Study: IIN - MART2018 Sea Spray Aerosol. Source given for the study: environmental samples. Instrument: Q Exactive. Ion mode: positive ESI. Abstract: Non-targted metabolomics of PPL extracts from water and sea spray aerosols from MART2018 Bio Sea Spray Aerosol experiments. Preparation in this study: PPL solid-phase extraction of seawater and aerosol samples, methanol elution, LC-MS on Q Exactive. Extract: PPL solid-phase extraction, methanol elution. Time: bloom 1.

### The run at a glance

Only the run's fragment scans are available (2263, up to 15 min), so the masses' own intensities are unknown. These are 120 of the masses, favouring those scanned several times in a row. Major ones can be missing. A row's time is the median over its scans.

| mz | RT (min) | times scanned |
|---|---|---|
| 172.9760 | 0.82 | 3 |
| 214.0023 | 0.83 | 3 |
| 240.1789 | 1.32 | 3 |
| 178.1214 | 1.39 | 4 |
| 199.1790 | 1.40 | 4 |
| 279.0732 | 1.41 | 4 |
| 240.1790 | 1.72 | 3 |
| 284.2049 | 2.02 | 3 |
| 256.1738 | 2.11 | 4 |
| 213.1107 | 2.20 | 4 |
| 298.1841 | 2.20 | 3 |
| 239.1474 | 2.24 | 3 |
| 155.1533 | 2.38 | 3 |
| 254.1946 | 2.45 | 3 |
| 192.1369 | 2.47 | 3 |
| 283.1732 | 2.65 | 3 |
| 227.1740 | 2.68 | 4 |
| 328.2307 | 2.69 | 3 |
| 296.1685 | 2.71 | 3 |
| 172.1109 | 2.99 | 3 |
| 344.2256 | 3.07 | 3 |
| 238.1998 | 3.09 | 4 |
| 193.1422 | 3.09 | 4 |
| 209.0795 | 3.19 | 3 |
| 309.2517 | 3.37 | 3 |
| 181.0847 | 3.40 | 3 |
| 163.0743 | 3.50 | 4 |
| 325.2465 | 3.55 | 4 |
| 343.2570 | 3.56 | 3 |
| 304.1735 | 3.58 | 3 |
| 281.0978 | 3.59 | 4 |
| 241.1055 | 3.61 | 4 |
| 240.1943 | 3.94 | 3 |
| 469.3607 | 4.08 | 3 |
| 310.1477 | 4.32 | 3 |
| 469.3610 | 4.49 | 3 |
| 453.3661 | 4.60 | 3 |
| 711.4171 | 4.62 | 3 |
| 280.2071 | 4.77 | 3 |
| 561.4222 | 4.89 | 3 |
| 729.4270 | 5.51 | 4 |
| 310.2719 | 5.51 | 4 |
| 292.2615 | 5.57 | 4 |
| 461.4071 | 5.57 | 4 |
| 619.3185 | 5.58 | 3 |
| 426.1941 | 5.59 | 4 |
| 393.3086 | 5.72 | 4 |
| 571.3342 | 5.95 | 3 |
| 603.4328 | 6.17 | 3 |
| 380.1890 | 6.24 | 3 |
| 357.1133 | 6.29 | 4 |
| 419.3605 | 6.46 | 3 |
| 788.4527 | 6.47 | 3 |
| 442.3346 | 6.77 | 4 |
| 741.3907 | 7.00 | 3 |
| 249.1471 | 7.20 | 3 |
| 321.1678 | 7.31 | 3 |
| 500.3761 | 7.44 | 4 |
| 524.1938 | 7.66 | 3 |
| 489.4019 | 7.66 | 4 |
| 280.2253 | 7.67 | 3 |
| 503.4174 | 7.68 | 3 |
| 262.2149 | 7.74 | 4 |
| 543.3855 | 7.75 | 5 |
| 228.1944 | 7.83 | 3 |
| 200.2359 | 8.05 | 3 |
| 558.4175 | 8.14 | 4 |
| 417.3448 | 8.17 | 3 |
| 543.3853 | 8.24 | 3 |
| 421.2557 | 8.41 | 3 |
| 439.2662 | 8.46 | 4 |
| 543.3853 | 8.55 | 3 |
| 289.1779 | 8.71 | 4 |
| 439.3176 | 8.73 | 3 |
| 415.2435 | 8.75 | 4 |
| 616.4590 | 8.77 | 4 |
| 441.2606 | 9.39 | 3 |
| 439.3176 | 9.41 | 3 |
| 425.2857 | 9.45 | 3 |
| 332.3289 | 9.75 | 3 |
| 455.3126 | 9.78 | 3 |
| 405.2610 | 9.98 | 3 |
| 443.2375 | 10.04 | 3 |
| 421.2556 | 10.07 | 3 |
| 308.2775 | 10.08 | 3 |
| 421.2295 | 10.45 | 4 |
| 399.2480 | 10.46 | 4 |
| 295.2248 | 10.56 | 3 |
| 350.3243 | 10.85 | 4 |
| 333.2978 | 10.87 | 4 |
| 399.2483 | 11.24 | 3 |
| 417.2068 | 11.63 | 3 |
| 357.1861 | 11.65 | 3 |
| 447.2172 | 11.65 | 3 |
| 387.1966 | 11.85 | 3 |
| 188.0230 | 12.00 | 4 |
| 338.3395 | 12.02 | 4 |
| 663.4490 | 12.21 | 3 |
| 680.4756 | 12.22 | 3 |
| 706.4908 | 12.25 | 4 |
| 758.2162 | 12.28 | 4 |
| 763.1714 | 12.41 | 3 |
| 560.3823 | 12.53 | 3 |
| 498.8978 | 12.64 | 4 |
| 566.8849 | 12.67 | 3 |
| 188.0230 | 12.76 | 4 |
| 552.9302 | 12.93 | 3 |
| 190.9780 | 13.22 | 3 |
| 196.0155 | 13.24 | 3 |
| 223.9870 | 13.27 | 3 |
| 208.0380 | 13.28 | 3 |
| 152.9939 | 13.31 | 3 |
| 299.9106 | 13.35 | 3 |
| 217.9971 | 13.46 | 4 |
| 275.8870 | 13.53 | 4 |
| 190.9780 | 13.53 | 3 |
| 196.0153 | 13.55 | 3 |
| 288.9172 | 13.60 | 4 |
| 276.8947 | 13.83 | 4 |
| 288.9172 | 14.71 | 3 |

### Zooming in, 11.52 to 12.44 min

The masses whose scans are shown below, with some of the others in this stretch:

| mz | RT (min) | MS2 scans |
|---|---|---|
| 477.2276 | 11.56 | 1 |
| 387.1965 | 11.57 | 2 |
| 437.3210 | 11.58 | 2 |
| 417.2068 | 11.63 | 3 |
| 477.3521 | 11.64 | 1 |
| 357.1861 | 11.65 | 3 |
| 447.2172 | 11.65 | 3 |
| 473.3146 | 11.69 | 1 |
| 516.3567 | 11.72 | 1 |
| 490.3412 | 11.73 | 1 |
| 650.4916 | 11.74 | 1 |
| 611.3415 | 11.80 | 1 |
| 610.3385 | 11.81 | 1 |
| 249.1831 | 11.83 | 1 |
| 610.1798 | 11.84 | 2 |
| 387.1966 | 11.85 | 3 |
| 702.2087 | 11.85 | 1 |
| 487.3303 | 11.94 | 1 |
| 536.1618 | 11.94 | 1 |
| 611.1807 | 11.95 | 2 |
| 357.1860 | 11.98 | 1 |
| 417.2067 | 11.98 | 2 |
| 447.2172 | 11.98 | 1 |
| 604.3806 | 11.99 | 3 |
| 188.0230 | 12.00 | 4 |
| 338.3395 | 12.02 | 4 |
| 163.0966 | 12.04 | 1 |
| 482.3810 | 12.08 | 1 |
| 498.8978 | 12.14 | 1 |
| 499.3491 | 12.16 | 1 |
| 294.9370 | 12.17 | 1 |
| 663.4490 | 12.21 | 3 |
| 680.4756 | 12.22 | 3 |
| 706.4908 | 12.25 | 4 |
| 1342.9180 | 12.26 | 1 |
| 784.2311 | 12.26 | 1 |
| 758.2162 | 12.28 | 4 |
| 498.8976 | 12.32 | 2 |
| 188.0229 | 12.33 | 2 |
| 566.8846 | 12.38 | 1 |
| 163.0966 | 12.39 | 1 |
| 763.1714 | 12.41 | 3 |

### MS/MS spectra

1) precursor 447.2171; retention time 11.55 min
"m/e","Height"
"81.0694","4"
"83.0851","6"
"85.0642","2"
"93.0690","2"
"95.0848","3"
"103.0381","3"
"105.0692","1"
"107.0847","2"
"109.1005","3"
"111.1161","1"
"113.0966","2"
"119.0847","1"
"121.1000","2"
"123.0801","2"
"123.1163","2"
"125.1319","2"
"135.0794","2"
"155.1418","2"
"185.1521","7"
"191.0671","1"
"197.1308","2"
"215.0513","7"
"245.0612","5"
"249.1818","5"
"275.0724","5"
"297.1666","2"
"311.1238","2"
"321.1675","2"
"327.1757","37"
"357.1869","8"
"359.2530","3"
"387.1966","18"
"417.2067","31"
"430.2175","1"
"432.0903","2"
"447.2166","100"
Losses from the precursor: CH2O to 417.2067, C2H4O2 to 387.1966. Small ions: 135.0794 C9H11O+, 125.1319 C9H17+, 123.1163 C9H15+, 109.1005 C8H13+, 107.0847 C8H11+, 103.0381 C4H7O3+, 95.0848 C7H11+, 83.0851 C6H11+, 81.0694 C6H9+. Tentative formulas, best first: C25H35O5S+, score 0.40; C19H36NaO10+, score 0.23.

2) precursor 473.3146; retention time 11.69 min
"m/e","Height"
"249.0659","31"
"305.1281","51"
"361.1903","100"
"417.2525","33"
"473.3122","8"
Likely formula C29H45O3P ([M+H]+, ion C29H46O3P+). (p = 0.93). Likely class: Benzene and substituted derivatives.
Annotated peaks: m/z 249.0659 C13H14O3P+ | m/z 305.1281 C17H22O3P+ | m/z 361.1903 C21H30O3P+ | m/z 417.2525 C25H38O3P+ loss of C4H8 | m/z 473.3122 precursor
Ranked candidates for C29H45O3P [M+H]+: CC(C)(C)c1ccc(OP(C)(=O)Oc2ccc(C(C)(C)C)cc2C(C)(C)C)c(C(C)(C)C)c1 0.25 | bis(2,4-ditert-butylphenyl) methyl phosphite, COP(Oc1ccc(C(C)(C)C)cc1C(C)(C)C)Oc1ccc(C(C)(C)C)cc1C(C)(C)C 0.14 | Cc1cc(C(C)(C)C)c(OP(O)Oc2ccc(C(C)(C)C)cc2C(C)(C)C)c(C(C)(C)C)c1 0.11 | other 0.50

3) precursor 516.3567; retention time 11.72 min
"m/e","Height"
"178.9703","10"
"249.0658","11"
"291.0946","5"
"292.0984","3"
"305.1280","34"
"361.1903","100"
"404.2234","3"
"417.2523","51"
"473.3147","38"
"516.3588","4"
Tentative formulas, best first: C32H51ClNO2+, score 0.17.

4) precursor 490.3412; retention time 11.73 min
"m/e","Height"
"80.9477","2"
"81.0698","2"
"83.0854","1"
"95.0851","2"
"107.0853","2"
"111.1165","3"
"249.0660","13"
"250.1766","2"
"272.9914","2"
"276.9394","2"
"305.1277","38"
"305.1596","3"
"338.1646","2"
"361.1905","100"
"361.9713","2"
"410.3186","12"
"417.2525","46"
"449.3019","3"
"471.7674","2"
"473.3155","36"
Appears at about the same time as scan 2, and the two masses fit one molecule, C29H45O3P, as [M+H]+ there and [M+NH4]+ here. So this ion is probably C29H49NO3P+.
Annotated peaks: m/z 249.0660 C13H14O3P+ | m/z 305.1277 C17H22O3P+ | m/z 361.1905 C21H30O3P+ | m/z 417.2525 C25H38O3P+ loss of C4H11N | m/z 473.3155 C29H46O3P+ loss of NH3

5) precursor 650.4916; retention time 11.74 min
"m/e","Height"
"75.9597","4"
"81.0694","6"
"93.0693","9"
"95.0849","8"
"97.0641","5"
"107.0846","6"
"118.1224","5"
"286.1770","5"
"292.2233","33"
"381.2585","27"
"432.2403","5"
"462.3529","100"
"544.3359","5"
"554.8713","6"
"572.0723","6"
Likely formula C36H69NO7 ([M+Na]+, ion C36H69NNaO7+). (p = 0.94). Likely class: Fatty Acyls.
Annotated peaks: m/z 81.0694 C6H9+ | m/z 93.0693 C7H9+ | m/z 95.0849 C7H11+ | m/z 97.0641 C6H9O+ | m/z 107.0846 C8H11+ | m/z 118.1224 C6H16NO+ | m/z 292.2233 C16H31NNaO2+ | m/z 381.2585 C20H38NaO5+ | m/z 462.3529 C26H49NNaO4+

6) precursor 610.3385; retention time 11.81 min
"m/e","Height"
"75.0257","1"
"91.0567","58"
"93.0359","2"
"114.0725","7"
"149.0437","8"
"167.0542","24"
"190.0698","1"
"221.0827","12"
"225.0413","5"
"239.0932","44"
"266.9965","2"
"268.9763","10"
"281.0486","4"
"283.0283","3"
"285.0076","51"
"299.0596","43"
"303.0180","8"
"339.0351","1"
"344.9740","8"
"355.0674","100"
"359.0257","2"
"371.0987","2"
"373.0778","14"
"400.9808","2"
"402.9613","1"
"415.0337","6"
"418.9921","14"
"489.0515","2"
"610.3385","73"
Reads as siloxane background ion. (p = 0.95)

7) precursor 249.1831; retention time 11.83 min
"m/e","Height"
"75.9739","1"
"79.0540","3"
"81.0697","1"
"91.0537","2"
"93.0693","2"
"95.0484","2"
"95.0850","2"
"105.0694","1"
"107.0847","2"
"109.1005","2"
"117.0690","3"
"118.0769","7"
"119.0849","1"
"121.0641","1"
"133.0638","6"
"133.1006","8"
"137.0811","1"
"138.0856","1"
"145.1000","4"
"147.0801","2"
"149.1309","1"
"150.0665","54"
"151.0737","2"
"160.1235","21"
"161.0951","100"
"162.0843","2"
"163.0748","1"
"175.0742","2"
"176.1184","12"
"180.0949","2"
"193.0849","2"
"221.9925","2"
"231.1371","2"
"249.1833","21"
Likely formula C16H24O2 ([M+H]+, ion C16H25O2+). (p = 0.84).
Annotated peaks: m/z 133.0638 C9H9O+ | m/z 133.1006 C10H13+ | m/z 145.1000 C11H13+ | m/z 150.0665 C9H10O2+• | m/z 160.1235 C12H16+• | m/z 161.0951 C11H13O+ loss of C5H12O | m/z 176.1184 C12H16O+• | m/z 249.1833 precursor

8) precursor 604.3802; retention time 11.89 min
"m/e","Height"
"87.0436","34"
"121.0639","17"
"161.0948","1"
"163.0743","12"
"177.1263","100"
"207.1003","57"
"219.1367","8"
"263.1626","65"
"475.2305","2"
[M+NH4]+ of C34H50O8, probably Cc1cc(CCC(=O)OCCOCCOCCOC(=O)CCc2cc(C)c(O)c(C(C)(C)C)c2)cc(C(C)(C)C)c1O. (p = 0.85). Likely class: Benzene and substituted derivatives.
Annotated peaks: m/z 87.0436 C4H7O2+ | m/z 121.0639 C8H9O+ | m/z 163.0743 C10H11O2+ | m/z 177.1263 C12H17O+ from *Cc1cc(C)c(O)c(C(C)(C)C)c1 | m/z 207.1003 C12H15O3+ | m/z 219.1367 C14H19O2+ from *C(=O)CCc1cc(C)c(O)c(C(C)(C)C)c1 | m/z 263.1626 C16H23O3+ from *CCOC(=O)CCc1cc(C)c(O)c(C(C)(C)C)c1
Ranked candidates for C34H50O8 [M+NH4]+: Cc1cc(CCC(=O)OCCOCCOCCOC(=O)CCc2cc(C)c(O)c(C(C)(C)C)c2)cc(C(C)(C)C)c1O 0.85 | other 0.15

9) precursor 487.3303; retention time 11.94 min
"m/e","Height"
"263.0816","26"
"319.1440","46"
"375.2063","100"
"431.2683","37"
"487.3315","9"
Likely formula C30H47O3P ([M+H]+, ion C30H48O3P+). (p = 0.98). Likely class: Benzene and substituted derivatives.
Annotated peaks: m/z 263.0816 C14H16O3P+ | m/z 319.1440 C18H24O3P+ | m/z 375.2063 C22H32O3P+ | m/z 431.2683 C26H40O3P+ loss of C4H8 | m/z 487.3315 precursor
Ranked candidates for C30H47O3P [M+H]+: CCP(=O)(Oc1ccc(C(C)(C)C)cc1C(C)(C)C)Oc1ccc(C(C)(C)C)cc1C(C)(C)C (in silico) 0.08 | bis(2,4-ditert-butyl-6-methylphenyl) hydrogen phosphite, Cc1cc(C(C)(C)C)cc(C(C)(C)C)c1OP(O)Oc1c(C)cc(C(C)(C)C)cc1C(C)(C)C 0.06 | bis(2,4-ditert-butylphenyl) ethyl phosphite, CCOP(Oc1ccc(C(C)(C)C)cc1C(C)(C)C)Oc1ccc(C(C)(C)C)cc1C(C)(C)C 0.04 | bis(2,6-ditert-butyl-4-methylphenyl) hydrogen phosphite, Cc1cc(C(C)(C)C)c(OP(O)Oc2c(C(C)(C)C)cc(C)cc2C(C)(C)C)c(C(C)(C)C)c1 0.04 | other 0.78

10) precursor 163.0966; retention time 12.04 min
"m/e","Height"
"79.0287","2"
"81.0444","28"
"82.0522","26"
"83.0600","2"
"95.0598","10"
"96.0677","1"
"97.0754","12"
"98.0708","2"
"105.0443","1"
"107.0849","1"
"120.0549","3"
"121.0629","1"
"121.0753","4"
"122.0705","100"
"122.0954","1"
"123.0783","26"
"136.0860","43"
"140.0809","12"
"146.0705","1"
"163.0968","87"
Ion formula C8H11N4+; adduct and structure open. (p = 1.00).
Annotated peaks: m/z 81.0444 C4H5N2+ loss of C4H6N2 | m/z 95.0598 C5H7N2+ loss of C3H4N2 | m/z 97.0754 C5H9N2+ loss of C3H2N2 | m/z 121.0753 C7H9N2+ loss of CH2N2 | m/z 122.0705 C6H8N3+ loss of C2H3N | m/z 123.0783 C6H9N3+• | m/z 136.0860 C7H10N3+ loss of HCN | m/z 163.0968 precursor

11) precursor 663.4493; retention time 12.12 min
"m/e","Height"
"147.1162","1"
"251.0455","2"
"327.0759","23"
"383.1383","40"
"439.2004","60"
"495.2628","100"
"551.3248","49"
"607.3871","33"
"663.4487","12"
[M+H]+, C42H63O4P, C(C)(C)(C)c1ccc(OP(=O)(Oc2ccc(C(C)(C)C)cc2C(C)(C)C)Oc2ccc(C(C)(C)C)cc2C(C)(C)C)c(C(C)(C)C)c1, Tris(2,4-di-tert-butylphenyl)phosphate [level 2].
Annotated peaks: m/z 383.1383 C22H24O4P+ | m/z 439.2004 C26H32O4P+ | m/z 495.2628 C30H40O4P+ | m/z 551.3248 C34H48O4P+ | m/z 607.3871 C38H56O4P+ loss of C4H8 | m/z 663.4487 precursor

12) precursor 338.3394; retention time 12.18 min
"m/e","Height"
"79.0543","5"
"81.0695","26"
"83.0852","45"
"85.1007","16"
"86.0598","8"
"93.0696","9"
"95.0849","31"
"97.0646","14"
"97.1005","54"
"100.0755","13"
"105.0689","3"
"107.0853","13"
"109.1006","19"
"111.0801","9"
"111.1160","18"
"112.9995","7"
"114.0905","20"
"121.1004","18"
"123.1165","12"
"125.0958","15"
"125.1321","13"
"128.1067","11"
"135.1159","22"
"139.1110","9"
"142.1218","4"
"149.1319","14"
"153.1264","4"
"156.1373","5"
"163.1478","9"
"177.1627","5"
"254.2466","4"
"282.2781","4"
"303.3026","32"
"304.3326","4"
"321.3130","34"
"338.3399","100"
Likely formula C22H43NO ([M+H]+, ion C22H44NO+). (p = 0.95). Likely class: Fatty Acyls.
Annotated peaks: m/z 79.0543 C6H7+ | m/z 81.0695 C6H9+ | m/z 83.0852 C6H11+ | m/z 85.1007 C6H13+ | m/z 86.0598 C4H8NO+ | m/z 93.0696 C7H9+ | m/z 95.0849 C7H11+ | m/z 97.0646 C6H9O+ | m/z 97.1005 C7H13+ | m/z 100.0755 C5H10NO+ | m/z 105.0689 C8H9+ | m/z 107.0853 C8H11+ | m/z 109.1006 C8H13+ | m/z 111.0801 C7H11O+ | m/z 111.1160 C8H15+ | m/z 114.0905 C6H12NO+ | m/z 121.1004 C9H13+ | m/z 123.1165 C9H15+ | m/z 125.0958 C8H13O+ | m/z 125.1321 C9H17+ | m/z 128.1067 C7H14NO+ | m/z 135.1159 C10H15+ | m/z 139.1110 C9H15O+ | m/z 142.1218 C8H16NO+ | m/z 149.1319 C11H17+ | m/z 153.1264 C10H17O+ | m/z 156.1373 C9H18NO+ | m/z 163.1478 C12H19+ | m/z 177.1627 C13H21+ | m/z 254.2466 C16H32NO+ loss of C6H12 | m/z 282.2781 C18H36NO+ loss of C4H8 | m/z 303.3026 C22H39+ loss of H2O + NH3 | m/z 321.3130 C22H41O+ loss of NH3 | m/z 338.3399 precursor

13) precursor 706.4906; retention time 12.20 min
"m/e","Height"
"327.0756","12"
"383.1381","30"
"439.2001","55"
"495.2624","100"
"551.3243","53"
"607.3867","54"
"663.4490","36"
Tentative formulas, best first: C44H69NO4P+, score 0.09.

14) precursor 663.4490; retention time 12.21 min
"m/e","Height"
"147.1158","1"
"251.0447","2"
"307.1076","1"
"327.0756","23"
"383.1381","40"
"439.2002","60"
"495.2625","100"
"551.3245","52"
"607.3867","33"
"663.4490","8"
Neutral formula C42H63O4P ([M+H]+); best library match Tris(2,4-di-tert-butylphenyl)phosphate, SMILES CC(C)(C)c1ccc(OP(=O)(Oc2ccc(C(C)(C)C)cc2C(C)(C)C)Oc2ccc(C(C)(C)C)cc2C(C)(C)C)c(C(C)(C)C)c1. Compound class: Organic acids and derivatives / Organic phosphoric acids and derivatives.
Annotated peaks: m/z 383.1381 C22H24O4P+ | m/z 439.2002 C26H32O4P+ | m/z 495.2625 C30H40O4P+ | m/z 551.3245 C34H48O4P+ | m/z 607.3867 C38H56O4P+ loss of C4H8 | m/z 663.4490 precursor

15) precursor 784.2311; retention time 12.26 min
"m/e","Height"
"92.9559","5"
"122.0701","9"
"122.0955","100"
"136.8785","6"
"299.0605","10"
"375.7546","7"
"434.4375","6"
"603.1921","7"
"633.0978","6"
Small ions: 122.0955 C8H12N+, 122.0701 C6H8N3+.

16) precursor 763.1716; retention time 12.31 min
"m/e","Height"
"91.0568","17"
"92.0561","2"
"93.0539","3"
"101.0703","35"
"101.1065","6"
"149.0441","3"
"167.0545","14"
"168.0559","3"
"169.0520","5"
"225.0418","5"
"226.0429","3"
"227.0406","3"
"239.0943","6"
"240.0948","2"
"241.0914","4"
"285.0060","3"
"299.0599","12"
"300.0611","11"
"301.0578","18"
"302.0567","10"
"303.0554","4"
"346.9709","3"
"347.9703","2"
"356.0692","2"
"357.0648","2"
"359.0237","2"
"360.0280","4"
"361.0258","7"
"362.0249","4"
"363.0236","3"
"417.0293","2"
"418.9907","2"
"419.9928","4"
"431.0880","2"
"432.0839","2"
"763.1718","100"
Small ions: 101.1065 C5H13N2+, 101.0703 C4H9N2O+, 93.0539 C3H9O3+.

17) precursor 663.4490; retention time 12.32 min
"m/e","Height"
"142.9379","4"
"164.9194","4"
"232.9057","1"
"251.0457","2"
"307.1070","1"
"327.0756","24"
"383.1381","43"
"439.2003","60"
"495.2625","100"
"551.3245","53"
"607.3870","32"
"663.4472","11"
Level 2: Tris(2,4-di-tert-butylphenyl)phosphate | C42H63O4P | [M+H]+ | CC(C)(C)c1ccc(OP(=O)(Oc2ccc(C(C)(C)C)cc2C(C)(C)C)Oc2ccc(C(C)(C)C)cc2C(C)(C)C)c(C(C)(C)C)c1.
Annotated peaks: m/z 383.1381 C22H24O4P+ | m/z 439.2003 C26H32O4P+ | m/z 495.2625 C30H40O4P+ | m/z 551.3245 C34H48O4P+ | m/z 607.3870 C38H56O4P+ loss of C4H8 | m/z 663.4472 precursor

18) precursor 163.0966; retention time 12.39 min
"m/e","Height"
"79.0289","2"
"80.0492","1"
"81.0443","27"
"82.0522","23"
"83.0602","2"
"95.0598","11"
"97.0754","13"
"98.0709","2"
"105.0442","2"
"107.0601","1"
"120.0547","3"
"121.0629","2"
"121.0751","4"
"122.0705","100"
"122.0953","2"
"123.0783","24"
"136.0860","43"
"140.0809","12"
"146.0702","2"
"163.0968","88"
Ion formula C8H11N4+; adduct and structure open. (p = 1.00).
Annotated peaks: m/z 81.0443 C4H5N2+ loss of C4H6N2 | m/z 95.0598 C5H7N2+ loss of C3H4N2 | m/z 97.0754 C5H9N2+ loss of C3H2N2 | m/z 122.0705 C6H8N3+ loss of C2H3N | m/z 123.0783 C6H9N3+• | m/z 136.0860 C7H10N3+ loss of HCN | m/z 163.0968 precursor

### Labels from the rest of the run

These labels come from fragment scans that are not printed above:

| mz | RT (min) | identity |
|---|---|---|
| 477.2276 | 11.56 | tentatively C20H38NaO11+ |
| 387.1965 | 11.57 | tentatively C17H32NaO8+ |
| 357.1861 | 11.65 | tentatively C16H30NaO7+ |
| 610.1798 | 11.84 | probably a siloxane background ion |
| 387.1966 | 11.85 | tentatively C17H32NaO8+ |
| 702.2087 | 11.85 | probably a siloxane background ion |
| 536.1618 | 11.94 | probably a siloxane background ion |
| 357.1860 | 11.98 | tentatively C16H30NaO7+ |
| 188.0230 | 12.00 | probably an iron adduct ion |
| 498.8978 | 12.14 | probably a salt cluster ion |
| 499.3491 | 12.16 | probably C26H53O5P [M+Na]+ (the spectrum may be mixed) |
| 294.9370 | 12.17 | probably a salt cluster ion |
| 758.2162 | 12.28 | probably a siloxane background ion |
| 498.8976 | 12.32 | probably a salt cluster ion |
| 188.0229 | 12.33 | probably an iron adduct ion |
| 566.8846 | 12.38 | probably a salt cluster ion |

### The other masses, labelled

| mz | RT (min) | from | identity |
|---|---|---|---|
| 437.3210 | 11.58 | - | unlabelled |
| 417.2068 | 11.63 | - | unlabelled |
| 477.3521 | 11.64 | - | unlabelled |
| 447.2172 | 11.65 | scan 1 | unlabelled |
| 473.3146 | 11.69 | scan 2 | probably C29H45O3P [M+H]+ |
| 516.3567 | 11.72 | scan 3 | unlabelled |
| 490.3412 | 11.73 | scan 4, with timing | probably [M+NH4]+ of the molecule that gives 473.3146 (C29H45O3P) |
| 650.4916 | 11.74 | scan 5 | probably C36H69NO7 [M+Na]+ |
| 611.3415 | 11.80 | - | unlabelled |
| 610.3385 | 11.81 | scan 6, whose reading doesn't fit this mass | unlabelled |
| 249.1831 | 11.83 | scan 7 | probably C16H24O2 [M+H]+ |
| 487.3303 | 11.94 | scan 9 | probably C30H47O3P [M+H]+ |
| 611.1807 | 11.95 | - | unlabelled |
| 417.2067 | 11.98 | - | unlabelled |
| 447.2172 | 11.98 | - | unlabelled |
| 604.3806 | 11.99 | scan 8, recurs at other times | likely Cc1cc(CCC(=O)OCCOCCOCCOC(=O)CCc2cc(C)c(O)c(C(C)(C)C)c2)cc(C(C)(C)C)c1O, C34H50O8 [M+NH4]+, usually a lab contaminant (perhaps background, or a peak's tail) |
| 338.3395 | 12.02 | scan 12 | probably C22H43NO [M+H]+ |
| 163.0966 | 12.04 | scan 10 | C8H11N4+ |
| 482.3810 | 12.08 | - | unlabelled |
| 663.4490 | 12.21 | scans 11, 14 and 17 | putatively Tris(2,4-di-tert-butylphenyl)phosphate, C42H63O4P [M+H]+, usually a lab contaminant |
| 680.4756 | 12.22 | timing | probably [M+NH4]+ of the molecule that gives 663.4490 (putatively Tris(2,4-di-tert-butylphenyl)phosphate), usually a lab contaminant |
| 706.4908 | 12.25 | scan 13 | unlabelled |
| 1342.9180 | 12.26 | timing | probably [2M+NH4]+ of the molecule that gives 663.4490 (putatively Tris(2,4-di-tert-butylphenyl)phosphate), usually a lab contaminant |
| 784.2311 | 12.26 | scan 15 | unlabelled |
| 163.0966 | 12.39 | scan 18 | C8H11N4+ |
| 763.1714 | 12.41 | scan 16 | unlabelled |

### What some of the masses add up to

- At 11.69 min, 2 masses probably come from one molecule, C29H45O3P: 473.3146 [M+H]+ and 490.3412 [M+NH4]+.
- At 12.21 min, 3 masses probably come from one molecule, putatively Tris(2,4-di-tert-butylphenyl)phosphate (C42H63O4P), usually a lab contaminant: 663.4490 [M+H]+, 680.4756 [M+NH4]+ and 1342.9180 [2M+NH4]+.